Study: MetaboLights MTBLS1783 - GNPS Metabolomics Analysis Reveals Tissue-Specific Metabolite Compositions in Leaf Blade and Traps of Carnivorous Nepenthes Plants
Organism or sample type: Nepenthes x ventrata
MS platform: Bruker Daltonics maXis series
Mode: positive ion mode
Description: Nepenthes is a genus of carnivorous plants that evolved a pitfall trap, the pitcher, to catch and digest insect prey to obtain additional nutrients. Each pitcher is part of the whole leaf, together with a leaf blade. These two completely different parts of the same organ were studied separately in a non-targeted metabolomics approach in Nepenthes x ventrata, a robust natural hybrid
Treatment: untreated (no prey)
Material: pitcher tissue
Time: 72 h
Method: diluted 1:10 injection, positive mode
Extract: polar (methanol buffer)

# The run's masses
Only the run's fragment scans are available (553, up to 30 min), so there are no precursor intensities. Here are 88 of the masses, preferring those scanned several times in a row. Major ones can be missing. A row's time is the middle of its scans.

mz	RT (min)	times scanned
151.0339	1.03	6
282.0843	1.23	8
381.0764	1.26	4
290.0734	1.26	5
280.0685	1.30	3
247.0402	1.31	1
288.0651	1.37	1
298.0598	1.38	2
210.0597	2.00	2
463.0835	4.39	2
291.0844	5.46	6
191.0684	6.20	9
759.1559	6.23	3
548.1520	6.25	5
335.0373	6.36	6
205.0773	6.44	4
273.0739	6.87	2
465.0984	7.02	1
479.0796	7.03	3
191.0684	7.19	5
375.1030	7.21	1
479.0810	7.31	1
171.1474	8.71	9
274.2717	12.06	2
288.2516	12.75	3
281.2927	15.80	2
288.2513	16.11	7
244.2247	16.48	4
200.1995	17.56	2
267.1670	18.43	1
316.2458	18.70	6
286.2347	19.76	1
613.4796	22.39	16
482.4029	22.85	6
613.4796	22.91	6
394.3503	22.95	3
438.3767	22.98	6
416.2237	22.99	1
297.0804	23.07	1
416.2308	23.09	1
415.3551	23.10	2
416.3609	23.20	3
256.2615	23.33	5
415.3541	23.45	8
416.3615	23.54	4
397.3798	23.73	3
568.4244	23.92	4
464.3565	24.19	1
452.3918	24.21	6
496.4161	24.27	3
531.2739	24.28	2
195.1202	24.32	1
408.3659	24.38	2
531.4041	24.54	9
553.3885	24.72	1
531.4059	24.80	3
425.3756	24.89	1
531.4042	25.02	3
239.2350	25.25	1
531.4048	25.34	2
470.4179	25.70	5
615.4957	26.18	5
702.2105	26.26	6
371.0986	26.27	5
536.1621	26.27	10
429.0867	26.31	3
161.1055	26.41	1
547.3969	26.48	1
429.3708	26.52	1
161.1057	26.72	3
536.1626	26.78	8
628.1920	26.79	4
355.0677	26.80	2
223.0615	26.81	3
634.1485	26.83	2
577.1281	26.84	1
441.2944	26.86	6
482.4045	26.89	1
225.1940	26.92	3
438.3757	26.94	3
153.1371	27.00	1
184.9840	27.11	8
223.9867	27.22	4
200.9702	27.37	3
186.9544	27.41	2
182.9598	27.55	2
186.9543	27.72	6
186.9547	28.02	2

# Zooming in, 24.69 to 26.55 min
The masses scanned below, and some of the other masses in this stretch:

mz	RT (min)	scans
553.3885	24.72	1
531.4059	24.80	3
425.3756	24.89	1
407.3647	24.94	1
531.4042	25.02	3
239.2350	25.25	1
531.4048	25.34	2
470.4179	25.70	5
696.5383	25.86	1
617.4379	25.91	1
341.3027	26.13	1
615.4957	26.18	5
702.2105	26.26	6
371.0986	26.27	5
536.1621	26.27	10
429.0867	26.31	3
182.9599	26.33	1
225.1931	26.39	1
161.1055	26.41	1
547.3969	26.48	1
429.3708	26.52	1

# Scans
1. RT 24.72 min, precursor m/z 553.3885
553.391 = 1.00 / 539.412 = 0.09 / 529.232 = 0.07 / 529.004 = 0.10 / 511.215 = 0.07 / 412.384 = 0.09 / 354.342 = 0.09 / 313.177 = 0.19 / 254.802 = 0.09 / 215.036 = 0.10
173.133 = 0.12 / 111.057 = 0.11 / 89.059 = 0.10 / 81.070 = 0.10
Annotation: Ion formula C30H58NaO5S+; adduct and structure open. This ion alone may not settle the call.

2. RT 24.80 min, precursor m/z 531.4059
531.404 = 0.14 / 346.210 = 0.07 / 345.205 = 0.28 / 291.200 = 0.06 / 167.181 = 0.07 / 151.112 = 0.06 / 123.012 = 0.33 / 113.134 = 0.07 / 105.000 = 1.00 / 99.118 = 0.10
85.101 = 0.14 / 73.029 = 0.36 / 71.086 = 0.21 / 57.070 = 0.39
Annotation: [M+H]+ of C30H58O5S; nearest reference C(CCCCCCC)CCCCOC(=O)CCSCCC(=O)OCCCCCCC(O)CCCCC, or a close isomer. The spectrum does not place double bonds or branches.
Peak formulas, by exact mass: 531.404 = C30H59O5S+ precursor | 291.200 = C15H31O3S+ | 123.012 = C3H7O3S+ | 105.000 = C3H5O2S+ | 85.101 = C6H13+ | 73.029 = C3H5O2+ | 71.086 = C5H11+

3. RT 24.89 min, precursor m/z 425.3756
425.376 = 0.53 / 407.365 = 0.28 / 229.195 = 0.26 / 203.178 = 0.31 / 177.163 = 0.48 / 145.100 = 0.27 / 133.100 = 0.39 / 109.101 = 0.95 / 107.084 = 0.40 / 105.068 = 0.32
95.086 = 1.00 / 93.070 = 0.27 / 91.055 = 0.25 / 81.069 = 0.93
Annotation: Ion formula C30H49O+; adduct and structure open.
Peak formulas, by exact mass: 425.376 = C30H49O+ precursor | 407.365 = C30H47+ (loss of H2O) | 229.195 = C17H25+ (loss of C13H24O) | 203.178 = C15H23+ | 177.163 = C13H21+ | 145.100 = C11H13+ | 133.100 = C10H13+ | 109.101 = C8H13+ | 95.086 = C7H11+ | 93.070 = C7H9+ | 91.055 = C7H7+ | 81.069 = C6H9+

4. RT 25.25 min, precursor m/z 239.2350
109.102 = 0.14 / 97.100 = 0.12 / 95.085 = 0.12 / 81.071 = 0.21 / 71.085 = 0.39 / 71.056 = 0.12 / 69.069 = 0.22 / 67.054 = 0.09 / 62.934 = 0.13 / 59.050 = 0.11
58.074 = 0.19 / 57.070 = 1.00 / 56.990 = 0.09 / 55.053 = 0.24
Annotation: Ion formula C16H31O+; adduct and structure open.
Peak formulas, by exact mass: 97.100 = C7H13+ (loss of C9H18O) | 95.085 = C7H11+ (loss of C9H20O) | 81.071 = C6H9+ (loss of C10H22O) | 71.085 = C5H11+ (loss of C11H20O) | 69.069 = C5H9+ (loss of C11H22O) | 67.054 = C5H7+ (loss of C11H24O) | 59.050 = C3H7O+ (loss of C13H24) | 57.070 = C4H9+ (loss of C12H22O) | 55.053 = C4H7+ (loss of C12H24O)

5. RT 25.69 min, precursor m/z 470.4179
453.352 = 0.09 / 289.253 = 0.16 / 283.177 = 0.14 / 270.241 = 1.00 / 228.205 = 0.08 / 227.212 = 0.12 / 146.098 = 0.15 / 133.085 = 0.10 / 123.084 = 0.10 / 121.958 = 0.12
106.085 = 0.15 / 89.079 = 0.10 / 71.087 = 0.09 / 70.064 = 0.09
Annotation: Ion formula C28H56NO4+; adduct and structure open.
Peak formulas, by exact mass: 270.241 = C16H32NO2+ | 106.085 = C4H12NO2+ | 70.064 = C4H8N+

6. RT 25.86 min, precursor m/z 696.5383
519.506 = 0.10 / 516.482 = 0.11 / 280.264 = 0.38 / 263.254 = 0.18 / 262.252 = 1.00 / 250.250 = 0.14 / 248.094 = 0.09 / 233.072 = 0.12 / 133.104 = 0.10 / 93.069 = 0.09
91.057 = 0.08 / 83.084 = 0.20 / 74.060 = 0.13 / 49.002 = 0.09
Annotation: Ion formula C40H74NO8+; adduct and structure open. Likely class: Sphingolipids.
Peak formulas, by exact mass: 280.264 = C18H34NO+ | 262.252 = C18H32N+ | 93.069 = C7H9+ | 83.084 = C6H11+ | 74.060 = C3H8NO+

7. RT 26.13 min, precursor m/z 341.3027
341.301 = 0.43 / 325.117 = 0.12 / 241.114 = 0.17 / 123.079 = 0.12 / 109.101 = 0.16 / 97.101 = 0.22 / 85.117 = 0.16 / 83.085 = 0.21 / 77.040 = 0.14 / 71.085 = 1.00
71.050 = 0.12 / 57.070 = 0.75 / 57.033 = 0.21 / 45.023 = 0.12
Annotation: Ion formula C21H41O3+; adduct and structure open.
Peak formulas, by exact mass: 341.301 = C21H41O3+ precursor | 109.101 = C8H13+ | 97.101 = C7H13+ | 83.085 = C6H11+ | 71.085 = C5H11+ | 71.050 = C4H7O+ | 57.070 = C4H9+ | 57.033 = C3H5O+

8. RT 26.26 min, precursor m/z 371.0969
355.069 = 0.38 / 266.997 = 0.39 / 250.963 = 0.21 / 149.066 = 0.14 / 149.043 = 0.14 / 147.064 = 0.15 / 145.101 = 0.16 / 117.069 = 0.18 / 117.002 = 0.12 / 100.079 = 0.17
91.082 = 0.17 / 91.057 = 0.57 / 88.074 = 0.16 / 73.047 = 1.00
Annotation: Fragments with one fitting formula: 145.101 C11H13+, 117.069 C9H9+, 88.074 C4H10NO+.

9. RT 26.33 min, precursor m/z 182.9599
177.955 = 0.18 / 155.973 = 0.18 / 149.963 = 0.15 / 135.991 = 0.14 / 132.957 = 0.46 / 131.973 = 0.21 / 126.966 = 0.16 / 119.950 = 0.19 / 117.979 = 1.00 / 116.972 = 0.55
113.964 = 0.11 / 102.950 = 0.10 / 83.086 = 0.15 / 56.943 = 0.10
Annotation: Unassigned.

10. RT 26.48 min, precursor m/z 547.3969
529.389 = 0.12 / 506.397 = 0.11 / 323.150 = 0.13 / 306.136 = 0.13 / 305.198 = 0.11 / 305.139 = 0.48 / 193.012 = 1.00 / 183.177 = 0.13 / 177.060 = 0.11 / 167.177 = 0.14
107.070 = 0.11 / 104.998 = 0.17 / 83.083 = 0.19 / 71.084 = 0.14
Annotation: Ion formula C33H55O6+; adduct and structure open. Likely class: Benzene and substituted derivatives.
Peak formulas, by exact mass: 529.389 = C33H53O5+ (loss of H2O) | 506.397 = C31H54O5+• | 323.150 = C17H23O6+ | 305.198 = C15H29O6+ | 305.139 = C17H21O5+ | 193.012 = C9H5O5+ | 107.070 = C4H11O3+ | 71.084 = C5H11+

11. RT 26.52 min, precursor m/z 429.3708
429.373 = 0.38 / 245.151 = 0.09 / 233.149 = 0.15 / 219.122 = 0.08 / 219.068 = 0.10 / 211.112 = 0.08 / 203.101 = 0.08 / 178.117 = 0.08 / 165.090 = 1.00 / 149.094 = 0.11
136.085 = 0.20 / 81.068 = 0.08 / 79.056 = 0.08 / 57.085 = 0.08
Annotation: Ion formula C29H49O2+; adduct and structure open.
Peak formulas, by exact mass: 429.373 = C29H49O2+ precursor | 245.151 = C16H21O2+ (loss of C13H28) | 165.090 = C10H13O2+

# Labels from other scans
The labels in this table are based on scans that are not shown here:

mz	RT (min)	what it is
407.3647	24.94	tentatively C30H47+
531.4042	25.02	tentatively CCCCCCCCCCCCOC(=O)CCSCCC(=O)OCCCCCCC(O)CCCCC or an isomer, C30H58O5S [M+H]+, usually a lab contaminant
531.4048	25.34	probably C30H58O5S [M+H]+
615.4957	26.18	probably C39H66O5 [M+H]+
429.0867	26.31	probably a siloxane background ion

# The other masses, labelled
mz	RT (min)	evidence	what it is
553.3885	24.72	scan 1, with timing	probably [M+Na]+ of the molecule that gives 531.4059 (tentatively CCCCCCCCCCCCOC(=O)CCSCCC(=O)OCCCCCCC(O)CCCCC or an isomer), usually a lab contaminant
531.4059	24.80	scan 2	tentatively CCCCCCCCCCCCOC(=O)CCSCCC(=O)OCCCCCCC(O)CCCCC or an isomer, C30H58O5S [M+H]+, usually a lab contaminant
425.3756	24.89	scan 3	C30H49O+
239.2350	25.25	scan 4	C16H31O+
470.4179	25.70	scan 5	C28H56NO4+
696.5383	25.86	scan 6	C40H74NO8+
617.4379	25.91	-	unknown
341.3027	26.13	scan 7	C21H41O3+
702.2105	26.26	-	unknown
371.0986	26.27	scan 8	unknown
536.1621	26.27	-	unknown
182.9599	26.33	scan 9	unknown
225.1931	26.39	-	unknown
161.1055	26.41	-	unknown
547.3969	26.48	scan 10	C33H55O6+
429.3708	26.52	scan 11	C29H49O2+

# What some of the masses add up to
- At 24.80 min, 2 masses probably come from one molecule, tentatively CCCCCCCCCCCCOC(=O)CCSCCC(=O)OCCCCCCC(O)CCCCC or an isomer (C30H58O5S), usually a lab contaminant: 531.4059 [M+H]+ and 553.3885 [M+Na]+.